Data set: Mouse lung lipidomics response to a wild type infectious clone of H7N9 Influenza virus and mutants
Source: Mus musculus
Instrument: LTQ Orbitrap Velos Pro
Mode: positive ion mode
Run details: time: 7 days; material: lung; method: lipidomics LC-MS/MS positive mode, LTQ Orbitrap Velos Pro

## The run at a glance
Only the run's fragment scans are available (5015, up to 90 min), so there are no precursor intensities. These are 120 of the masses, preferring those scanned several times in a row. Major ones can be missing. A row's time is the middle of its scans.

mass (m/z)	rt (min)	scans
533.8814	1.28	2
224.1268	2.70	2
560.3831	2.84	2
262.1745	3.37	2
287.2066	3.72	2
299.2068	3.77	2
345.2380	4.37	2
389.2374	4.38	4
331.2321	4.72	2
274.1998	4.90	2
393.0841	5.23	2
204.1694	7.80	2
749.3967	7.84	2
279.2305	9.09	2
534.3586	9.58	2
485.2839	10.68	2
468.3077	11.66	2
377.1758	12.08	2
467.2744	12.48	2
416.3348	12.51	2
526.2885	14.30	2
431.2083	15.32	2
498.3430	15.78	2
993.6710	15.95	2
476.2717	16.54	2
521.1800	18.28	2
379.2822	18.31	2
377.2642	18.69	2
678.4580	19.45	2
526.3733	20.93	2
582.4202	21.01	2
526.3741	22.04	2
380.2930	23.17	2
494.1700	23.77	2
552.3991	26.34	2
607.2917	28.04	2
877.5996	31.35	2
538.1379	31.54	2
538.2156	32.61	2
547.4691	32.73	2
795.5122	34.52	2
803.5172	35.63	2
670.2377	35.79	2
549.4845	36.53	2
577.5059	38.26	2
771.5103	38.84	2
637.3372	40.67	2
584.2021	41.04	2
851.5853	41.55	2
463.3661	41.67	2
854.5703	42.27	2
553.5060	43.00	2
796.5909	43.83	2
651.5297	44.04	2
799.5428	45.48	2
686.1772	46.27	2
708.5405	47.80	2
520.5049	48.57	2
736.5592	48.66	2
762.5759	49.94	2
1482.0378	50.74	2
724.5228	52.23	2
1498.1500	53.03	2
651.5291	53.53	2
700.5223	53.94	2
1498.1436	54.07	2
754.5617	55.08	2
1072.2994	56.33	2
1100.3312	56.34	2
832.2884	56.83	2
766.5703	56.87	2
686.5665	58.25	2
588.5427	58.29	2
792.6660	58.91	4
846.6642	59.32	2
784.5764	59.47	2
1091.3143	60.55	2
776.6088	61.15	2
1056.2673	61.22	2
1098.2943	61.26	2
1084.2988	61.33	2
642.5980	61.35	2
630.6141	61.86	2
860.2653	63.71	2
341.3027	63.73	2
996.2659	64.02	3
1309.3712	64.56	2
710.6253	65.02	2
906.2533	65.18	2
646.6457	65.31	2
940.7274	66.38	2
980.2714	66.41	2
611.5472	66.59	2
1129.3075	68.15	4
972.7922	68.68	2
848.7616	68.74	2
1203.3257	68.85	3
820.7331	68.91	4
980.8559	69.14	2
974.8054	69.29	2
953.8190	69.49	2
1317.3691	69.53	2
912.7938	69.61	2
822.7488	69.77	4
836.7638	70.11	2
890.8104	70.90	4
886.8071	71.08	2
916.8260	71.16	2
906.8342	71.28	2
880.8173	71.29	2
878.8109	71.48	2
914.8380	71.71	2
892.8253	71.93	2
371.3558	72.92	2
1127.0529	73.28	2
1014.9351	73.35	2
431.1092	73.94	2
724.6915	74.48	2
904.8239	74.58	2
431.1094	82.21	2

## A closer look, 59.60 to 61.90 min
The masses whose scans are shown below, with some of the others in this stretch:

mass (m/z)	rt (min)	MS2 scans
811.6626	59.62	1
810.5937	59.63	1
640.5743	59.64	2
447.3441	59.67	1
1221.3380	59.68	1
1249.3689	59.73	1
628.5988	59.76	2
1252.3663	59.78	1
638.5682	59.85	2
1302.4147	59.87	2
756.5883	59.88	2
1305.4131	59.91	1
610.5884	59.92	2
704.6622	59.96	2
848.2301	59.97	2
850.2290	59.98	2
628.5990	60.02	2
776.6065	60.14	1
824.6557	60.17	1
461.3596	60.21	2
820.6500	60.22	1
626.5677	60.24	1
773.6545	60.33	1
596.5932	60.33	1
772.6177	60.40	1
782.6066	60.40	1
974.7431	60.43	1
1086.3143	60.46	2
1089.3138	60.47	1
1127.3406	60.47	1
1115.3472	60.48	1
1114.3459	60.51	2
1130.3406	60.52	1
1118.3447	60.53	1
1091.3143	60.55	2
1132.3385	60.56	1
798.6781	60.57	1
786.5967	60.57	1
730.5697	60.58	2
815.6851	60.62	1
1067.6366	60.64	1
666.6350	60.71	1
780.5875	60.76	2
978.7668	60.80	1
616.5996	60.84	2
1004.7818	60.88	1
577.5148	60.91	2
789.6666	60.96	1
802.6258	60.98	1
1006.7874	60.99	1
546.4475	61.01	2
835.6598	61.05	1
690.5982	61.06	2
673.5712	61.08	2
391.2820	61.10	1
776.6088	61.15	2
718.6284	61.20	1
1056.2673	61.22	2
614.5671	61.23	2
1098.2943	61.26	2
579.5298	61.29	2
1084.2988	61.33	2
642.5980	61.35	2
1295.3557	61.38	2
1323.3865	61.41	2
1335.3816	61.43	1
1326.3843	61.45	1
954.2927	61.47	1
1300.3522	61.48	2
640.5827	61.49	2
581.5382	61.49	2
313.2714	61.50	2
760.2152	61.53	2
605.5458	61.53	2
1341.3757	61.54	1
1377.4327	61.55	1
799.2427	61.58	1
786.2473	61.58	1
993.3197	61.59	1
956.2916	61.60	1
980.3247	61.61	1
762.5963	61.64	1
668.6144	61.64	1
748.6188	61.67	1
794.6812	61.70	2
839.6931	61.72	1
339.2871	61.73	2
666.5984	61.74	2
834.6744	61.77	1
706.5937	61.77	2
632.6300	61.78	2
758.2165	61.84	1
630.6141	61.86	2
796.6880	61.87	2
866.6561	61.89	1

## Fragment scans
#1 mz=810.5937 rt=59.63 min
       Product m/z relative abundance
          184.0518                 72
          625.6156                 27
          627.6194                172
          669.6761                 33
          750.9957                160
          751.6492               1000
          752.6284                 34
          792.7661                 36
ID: Tentative composition C46H85NO8P+. Some main peaks are unassigned, so the spectrum may be mixed.

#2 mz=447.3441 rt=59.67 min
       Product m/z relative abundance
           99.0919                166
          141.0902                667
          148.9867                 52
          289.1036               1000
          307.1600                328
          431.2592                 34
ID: By mass alone: 141.0902 C8H13O2+, 99.0919 C5H11N2+.

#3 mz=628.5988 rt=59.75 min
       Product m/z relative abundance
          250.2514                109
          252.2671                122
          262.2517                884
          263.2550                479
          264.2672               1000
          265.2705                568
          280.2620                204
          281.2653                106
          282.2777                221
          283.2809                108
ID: Cer 42:3;O2, C42H79NO3, [M+H-H2O]+; ceramide by its class-specific fragments.
Peaks: 250.2514: C17H32N+ | 252.2671: C17H34N+ | 262.2517: C18H32N+ | 264.2672: C18H34N+ | 280.2620: C18H34NO+ | 282.2777: C18H36NO+

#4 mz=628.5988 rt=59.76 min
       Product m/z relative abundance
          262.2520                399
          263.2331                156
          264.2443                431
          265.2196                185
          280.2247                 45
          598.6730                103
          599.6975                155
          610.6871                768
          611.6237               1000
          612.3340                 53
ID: The ion is C42H78NO2+. A better scan would help confirm this. Some main peaks are unassigned, so the spectrum may be mixed.

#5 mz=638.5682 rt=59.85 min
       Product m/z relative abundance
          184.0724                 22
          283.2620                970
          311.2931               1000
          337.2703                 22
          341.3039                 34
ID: C39H76NO5+; most likely C39H72O5 as [M+NH4]+. No structure assigned. Likely class: Glycerolipids.
Peaks: 283.2620: C18H35O2+ | 311.2931: C20H39O2+

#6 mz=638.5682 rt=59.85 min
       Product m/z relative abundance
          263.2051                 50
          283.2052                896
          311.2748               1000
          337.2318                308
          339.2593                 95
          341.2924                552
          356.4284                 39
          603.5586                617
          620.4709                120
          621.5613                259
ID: The ion is C39H76NO5+. A better scan would help confirm this.

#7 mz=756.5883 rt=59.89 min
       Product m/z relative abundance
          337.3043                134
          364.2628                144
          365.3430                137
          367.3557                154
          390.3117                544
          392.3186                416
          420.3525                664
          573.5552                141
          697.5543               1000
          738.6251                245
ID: Tentative composition C43H83NO7P+. A better scan would help confirm this.

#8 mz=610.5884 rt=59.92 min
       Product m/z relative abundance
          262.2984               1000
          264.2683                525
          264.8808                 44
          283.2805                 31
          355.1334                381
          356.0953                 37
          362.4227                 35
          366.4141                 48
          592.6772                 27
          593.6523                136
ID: Tentative composition C42H76NO+. This ion alone may not settle the call. Some main peaks are unassigned, so the spectrum may be mixed.

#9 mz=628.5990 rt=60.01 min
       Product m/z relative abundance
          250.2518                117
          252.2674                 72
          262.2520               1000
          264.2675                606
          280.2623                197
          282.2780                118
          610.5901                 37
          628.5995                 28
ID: [M+H-H2O]+ of Cer 42:3;O2, C42H79NO3 (rule-based lipid annotation).
Peaks: 250.2518: C17H32N+ | 252.2674: C17H34N+ | 262.2520: C18H32N+ | 264.2675: C18H34N+ | 280.2623: C18H34NO+ | 282.2780: C18H36NO+ | 628.5995: precursor

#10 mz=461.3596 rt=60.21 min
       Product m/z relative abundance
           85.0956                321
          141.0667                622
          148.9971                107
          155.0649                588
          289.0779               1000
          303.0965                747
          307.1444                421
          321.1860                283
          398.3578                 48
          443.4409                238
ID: The ion is C29H49O4+. A better scan would help confirm this. Some main peaks are unassigned, so the spectrum may be mixed.

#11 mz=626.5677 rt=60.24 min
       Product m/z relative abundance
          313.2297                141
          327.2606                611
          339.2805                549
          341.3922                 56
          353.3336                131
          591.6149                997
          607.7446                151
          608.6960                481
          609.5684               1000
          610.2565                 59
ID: Tentative composition C38H76NO5+. Some main peaks are unassigned, so the spectrum may be mixed.

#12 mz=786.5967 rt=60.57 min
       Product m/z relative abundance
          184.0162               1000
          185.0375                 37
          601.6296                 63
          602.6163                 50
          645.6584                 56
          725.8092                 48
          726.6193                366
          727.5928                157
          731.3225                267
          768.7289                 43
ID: Tentative composition C44H85NO8P+.

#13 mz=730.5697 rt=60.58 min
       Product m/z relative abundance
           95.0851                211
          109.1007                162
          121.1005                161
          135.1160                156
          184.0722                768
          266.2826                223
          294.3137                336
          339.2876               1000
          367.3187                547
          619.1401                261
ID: The ion is C41H81NO7P+. Likely class: Glycerophospholipids.
Peaks: 95.0851: C7H11+ | 109.1007: C8H13+ | 121.1005: C9H13+ | 135.1160: C10H15+ | 184.0722: C5H15NO4P+ | 266.2826: C18H36N+ | 294.3137: C20H40N+ | 339.2876: C21H39O3+ | 367.3187: C23H43O3+

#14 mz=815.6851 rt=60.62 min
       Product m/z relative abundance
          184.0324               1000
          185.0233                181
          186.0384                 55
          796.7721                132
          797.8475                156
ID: Tentative composition C47H94N2O6P+. The selected precursor is its M+2 isotope peak.

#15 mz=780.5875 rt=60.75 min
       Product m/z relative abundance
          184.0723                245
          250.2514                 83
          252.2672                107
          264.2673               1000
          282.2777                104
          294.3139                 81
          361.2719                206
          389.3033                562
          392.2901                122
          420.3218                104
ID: The ion is C45H83NO7P+. Likely class: Glycerophospholipids.
Peaks: 184.0723: C5H15NO4P+ | 250.2514: C17H32N+ | 252.2672: C17H34N+ | 264.2673: C18H34N+ | 282.2777: C18H36NO+ | 294.3139: C20H40N+ | 361.2719: C23H37O3+ | 389.3033: C25H41O3+ | 392.2901: C20H43NO4P+ | 420.3218: C22H47NO4P+

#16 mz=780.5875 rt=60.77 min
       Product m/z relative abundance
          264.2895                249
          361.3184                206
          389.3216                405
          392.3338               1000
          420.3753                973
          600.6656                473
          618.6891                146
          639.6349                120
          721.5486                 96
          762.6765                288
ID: The ion is C45H83NO7P+. A better scan would help confirm this.

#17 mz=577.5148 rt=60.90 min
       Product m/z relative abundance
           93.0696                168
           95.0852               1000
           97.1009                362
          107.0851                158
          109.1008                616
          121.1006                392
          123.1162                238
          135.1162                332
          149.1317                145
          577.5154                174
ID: The ion is C37H69O4+. Likely class: Glycerolipids.
Peaks: 93.0696: C7H9+ | 95.0852: C7H11+ | 97.1009: C7H13+ | 107.0851: C8H11+ | 109.1008: C8H13+ | 121.1006: C9H13+ | 123.1162: C9H15+ | 135.1162: C10H15+ | 149.1317: C11H17+ | 577.5154: precursor

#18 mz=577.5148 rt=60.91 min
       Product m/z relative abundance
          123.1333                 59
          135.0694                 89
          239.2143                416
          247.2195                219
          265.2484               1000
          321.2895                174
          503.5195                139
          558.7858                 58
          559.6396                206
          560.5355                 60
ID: The ion is C37H69O4+. A better scan would help confirm this.

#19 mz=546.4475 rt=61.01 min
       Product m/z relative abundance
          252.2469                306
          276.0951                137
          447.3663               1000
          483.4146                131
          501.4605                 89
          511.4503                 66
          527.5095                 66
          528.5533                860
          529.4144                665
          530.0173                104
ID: The ion is C34H60NO4+. A better scan would help confirm this.

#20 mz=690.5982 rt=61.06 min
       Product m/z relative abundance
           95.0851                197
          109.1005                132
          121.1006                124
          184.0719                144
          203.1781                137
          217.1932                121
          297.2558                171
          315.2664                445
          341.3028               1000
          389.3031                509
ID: [M+NH4]+ of DG 18:0_22:4, C43H76O5 (rule-based lipid annotation).
Peaks: 95.0851: C7H11+ | 109.1005: C8H13+ | 121.1006: C9H13+ | 203.1781: C15H23+ | 217.1932: C16H25+ | 297.2558: C22H33+ | 315.2664: C22H35O+ | 341.3028: C21H41O3+ | 389.3031: C25H41O3+

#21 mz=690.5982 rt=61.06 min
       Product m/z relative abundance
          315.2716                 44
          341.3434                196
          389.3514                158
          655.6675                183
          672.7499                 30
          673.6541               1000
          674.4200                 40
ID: Likely inorganic or metal-containing ion.

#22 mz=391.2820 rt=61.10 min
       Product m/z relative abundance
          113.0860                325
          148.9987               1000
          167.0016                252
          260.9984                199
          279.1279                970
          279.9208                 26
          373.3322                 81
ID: Tentative composition C24H39O4+. A better scan would help confirm this. Some main peaks are unassigned, so the spectrum may be mixed.

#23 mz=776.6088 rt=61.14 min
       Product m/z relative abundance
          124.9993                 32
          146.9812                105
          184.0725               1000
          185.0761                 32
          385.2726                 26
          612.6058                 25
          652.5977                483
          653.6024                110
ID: C43H87NO8P+; most likely C43H86NO8P as [M+H]+. No structure assigned. Likely class: Glycerophospholipids.
Peaks: 184.0725: C5H15NO4P+

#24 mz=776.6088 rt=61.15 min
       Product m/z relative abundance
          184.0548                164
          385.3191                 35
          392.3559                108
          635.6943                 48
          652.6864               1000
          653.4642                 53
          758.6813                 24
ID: The ion is C43H87NO8P+. A better scan would help confirm this. Some main peaks are unassigned, so the spectrum may be mixed.

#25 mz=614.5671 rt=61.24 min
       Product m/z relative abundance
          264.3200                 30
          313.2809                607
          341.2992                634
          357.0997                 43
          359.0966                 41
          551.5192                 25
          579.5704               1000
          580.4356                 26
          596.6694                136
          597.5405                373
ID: The ion is C37H76NO5+. Some main peaks are unassigned, so the spectrum may be mixed.

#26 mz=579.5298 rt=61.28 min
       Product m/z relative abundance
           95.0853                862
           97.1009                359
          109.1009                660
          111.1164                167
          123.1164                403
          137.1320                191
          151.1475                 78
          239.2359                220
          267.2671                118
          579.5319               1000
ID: Tentative composition C37H71O4+.
Peaks: 95.0853: C7H11+ | 97.1009: C7H13+ | 109.1009: C8H13+ | 111.1164: C8H15+ | 123.1164: C9H15+ | 137.1320: C10H17+ | 151.1475: C11H19+ | 239.2359: C16H31O+ | 267.2671: C18H35O+ | 579.5319: precursor

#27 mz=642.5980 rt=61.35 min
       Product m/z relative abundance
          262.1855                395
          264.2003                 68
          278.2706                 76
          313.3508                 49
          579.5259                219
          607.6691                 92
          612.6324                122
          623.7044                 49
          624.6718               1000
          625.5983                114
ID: Tentative composition C39H80NO5+. A better scan would help confirm this. Some main peaks are unassigned, so the spectrum may be mixed.

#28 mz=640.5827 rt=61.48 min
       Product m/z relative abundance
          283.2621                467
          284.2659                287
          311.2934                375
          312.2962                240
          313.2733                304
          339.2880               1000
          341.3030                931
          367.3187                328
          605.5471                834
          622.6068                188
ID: DG 18:0_18:1, C39H74O5, [M+NH4]+; diacylglycerol by its class-specific fragments.
Peaks: 283.2621: C18H35O2+ | 311.2934: C20H39O2+ | 313.2733: C19H37O3+ | 339.2880: C21H39O3+ | 341.3030: C21H41O3+ | 367.3187: C23H43O3+ | 605.5471: C39H73O4+ (loss of H2O + NH3)

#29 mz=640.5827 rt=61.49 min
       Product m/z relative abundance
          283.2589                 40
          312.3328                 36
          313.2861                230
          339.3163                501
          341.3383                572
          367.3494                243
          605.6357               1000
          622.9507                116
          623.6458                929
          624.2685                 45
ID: Tentative composition C39H78NO5+. Some main peaks are unassigned, so the spectrum may be mixed.

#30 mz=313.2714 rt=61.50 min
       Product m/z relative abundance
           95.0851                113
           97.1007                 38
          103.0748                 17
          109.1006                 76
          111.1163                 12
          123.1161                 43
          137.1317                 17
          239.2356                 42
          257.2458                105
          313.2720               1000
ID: The ion is C19H37O3+.
Peaks: 95.0851: C7H11+ | 97.1007: C7H13+ | 103.0748: C5H11O2+ | 109.1006: C8H13+ | 111.1163: C8H15+ | 123.1161: C9H15+ | 137.1317: C10H17+ | 239.2356: C16H31O+ (loss of C3H6O2) | 257.2458: C16H33O2+ (loss of C3H4O) | 313.2720: precursor

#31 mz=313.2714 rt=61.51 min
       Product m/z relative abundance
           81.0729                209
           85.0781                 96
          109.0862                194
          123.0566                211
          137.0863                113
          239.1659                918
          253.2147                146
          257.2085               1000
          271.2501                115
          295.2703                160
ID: Tentative composition C19H37O3+. Some main peaks are unassigned, so the spectrum may be mixed.

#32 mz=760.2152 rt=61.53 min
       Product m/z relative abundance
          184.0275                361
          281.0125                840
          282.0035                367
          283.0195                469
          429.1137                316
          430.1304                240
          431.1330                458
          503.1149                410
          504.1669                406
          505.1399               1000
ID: Likely siloxane background ion. A better scan would help confirm this.

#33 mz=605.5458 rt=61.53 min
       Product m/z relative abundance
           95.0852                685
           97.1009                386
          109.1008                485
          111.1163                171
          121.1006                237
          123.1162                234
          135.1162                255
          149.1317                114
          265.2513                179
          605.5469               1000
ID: The ion is C39H73O4+. Likely class: Glycerolipids.
Peaks: 95.0852: C7H11+ | 97.1009: C7H13+ | 109.1008: C8H13+ | 111.1163: C8H15+ | 121.1006: C9H13+ | 123.1162: C9H15+ | 135.1162: C10H15+ | 149.1317: C11H17+ | 265.2513: C18H33O+ | 605.5469: precursor

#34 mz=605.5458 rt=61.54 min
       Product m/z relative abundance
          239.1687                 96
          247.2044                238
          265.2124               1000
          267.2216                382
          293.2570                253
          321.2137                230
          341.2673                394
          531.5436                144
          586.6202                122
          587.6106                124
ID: The ion is C39H73O4+. A better scan would help confirm this.

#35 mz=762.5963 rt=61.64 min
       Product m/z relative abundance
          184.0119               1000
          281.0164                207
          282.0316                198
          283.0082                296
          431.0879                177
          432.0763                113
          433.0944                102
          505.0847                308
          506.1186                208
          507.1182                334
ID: Tentative composition C42H85NO8P+. Some main peaks are unassigned, so the spectrum may be mixed.

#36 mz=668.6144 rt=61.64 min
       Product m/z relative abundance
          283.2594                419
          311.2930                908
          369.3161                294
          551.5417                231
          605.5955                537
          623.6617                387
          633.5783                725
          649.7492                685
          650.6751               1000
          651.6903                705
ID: Tentative composition C41H82NO5+.

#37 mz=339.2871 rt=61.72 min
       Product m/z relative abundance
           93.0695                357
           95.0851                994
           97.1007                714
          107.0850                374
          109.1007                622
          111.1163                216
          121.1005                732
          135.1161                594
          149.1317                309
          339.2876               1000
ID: The ion is C21H39O3+.
Peaks: 93.0695: C7H9+ | 95.0851: C7H11+ | 97.1007: C7H13+ | 107.0850: C8H11+ | 109.1007: C8H13+ | 111.1163: C8H15+ | 121.1005: C9H13+ | 135.1161: C10H15+ | 149.1317: C11H17+ | 339.2876: precursor

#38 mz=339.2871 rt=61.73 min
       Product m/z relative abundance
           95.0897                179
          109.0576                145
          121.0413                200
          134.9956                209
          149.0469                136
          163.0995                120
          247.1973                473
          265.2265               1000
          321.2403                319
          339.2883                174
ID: The ion is C21H39O3+. A better scan would help confirm this. Some main peaks are unassigned, so the spectrum may be mixed.

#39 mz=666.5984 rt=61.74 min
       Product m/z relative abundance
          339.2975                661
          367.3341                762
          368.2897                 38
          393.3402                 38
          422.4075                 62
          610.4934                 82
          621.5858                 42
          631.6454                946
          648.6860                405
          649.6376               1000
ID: The ion is C41H80NO5+. A better scan would help confirm this. Some main peaks are unassigned, so the spectrum may be mixed.

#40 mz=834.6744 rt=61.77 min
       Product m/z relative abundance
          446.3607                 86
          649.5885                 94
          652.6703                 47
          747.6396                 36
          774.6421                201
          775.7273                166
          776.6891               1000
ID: Tentative composition C48H93NNaO8+. This ion alone may not settle the call.

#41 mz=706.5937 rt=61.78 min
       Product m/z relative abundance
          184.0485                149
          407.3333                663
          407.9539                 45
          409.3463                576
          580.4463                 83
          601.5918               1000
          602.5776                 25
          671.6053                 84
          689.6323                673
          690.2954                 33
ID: Tentative composition C43H80NO6+.

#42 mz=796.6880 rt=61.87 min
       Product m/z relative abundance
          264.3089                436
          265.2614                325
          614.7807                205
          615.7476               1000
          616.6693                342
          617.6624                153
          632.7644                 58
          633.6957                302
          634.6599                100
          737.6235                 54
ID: Tentative composition C48H92NO7+. The selected precursor is its M+2 isotope peak.

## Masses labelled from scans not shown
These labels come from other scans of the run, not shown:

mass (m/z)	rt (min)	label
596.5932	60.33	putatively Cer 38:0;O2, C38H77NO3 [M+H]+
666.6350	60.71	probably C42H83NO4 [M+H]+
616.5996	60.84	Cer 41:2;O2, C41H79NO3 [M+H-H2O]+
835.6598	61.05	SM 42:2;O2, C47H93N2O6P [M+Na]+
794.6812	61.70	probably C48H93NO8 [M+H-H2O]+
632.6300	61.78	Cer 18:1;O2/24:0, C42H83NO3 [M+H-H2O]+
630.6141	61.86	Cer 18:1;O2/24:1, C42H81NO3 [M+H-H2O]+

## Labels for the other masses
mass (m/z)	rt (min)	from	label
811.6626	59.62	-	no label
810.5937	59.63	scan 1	tentatively C46H85NO8P+ (the spectrum may be mixed)
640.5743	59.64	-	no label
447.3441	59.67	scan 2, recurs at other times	no label (perhaps background, or a peak's tail)
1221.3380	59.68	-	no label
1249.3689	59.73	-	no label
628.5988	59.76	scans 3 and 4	Cer 42:3;O2, C42H79NO3 [M+H-H2O]+
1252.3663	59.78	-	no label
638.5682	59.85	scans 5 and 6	probably C39H72O5 [M+NH4]+
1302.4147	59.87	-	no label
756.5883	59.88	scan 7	tentatively C43H83NO7P+
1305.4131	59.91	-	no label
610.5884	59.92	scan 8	tentatively C42H76NO+ (the spectrum may be mixed)
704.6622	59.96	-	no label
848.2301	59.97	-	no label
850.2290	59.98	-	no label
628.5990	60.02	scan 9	Cer 42:3;O2, C42H79NO3 [M+H-H2O]+
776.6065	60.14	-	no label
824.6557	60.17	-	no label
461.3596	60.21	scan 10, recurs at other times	probably C29H49O4+ (the spectrum may be mixed) (perhaps background, or a peak's tail)
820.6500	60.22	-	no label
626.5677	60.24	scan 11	tentatively C38H76NO5+ (the spectrum may be mixed)
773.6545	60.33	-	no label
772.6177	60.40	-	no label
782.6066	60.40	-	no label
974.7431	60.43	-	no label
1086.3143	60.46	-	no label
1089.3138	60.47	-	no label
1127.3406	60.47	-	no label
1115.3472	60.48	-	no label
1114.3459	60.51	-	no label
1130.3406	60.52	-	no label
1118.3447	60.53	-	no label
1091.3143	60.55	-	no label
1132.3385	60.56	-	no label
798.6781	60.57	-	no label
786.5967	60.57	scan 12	tentatively C44H85NO8P+
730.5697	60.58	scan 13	C41H81NO7P+
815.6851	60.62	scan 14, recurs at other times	perhaps an isotope peak of C47H94N2O6P+ (perhaps background, or a peak's tail)
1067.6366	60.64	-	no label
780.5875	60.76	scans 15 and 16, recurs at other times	C45H83NO7P+ (perhaps background, or a peak's tail)
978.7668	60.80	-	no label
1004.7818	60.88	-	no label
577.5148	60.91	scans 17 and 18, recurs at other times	C37H69O4+ (perhaps background, or a peak's tail)
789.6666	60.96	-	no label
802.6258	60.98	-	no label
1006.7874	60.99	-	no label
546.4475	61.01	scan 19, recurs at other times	probably C34H60NO4+ (perhaps background, or a peak's tail)
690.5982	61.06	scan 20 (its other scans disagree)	DG 18:0_22:4, C43H76O5 [M+NH4]+
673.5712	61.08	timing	probably [M+H]+ of the molecule that gives 690.5982 (DG 18:0_22:4)
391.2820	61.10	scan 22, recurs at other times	tentatively C24H39O4+ (the spectrum may be mixed) (perhaps background, or a peak's tail)
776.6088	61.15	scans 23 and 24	probably C43H86NO8P [M+H]+
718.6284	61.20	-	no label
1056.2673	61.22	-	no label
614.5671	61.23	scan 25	probably C37H76NO5+ (the spectrum may be mixed)
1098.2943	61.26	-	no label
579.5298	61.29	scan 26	tentatively C37H71O4+
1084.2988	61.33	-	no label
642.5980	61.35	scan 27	tentatively C39H80NO5+ (the spectrum may be mixed)
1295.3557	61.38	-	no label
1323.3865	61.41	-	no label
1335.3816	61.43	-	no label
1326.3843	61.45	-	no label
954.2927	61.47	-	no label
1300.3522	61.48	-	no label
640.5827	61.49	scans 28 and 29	DG 18:0_18:1, C39H74O5 [M+NH4]+
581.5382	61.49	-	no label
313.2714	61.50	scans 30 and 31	C19H37O3+
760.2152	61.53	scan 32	probably a siloxane background ion
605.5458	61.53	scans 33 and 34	C39H73O4+
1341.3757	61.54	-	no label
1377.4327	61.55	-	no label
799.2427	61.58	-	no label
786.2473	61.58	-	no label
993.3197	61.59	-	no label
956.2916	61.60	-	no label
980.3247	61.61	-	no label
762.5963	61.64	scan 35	tentatively C42H85NO8P+ (the spectrum may be mixed)
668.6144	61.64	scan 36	tentatively C41H82NO5+
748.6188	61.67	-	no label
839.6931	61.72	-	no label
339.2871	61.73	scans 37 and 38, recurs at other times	C21H39O3+ (perhaps background, or a peak's tail)
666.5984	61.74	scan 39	probably C41H80NO5+ (the spectrum may be mixed)
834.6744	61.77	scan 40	tentatively C48H93NNaO8+
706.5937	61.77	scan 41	tentatively C43H80NO6+
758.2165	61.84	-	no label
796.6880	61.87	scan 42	perhaps an isotope peak of C48H92NO7+
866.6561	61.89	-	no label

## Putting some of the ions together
- At 61.06 min, 2 masses probably come from one molecule, DG 18:0_22:4 (C43H76O5): 690.5982 [M+NH4]+ and 673.5712 [M+H]+.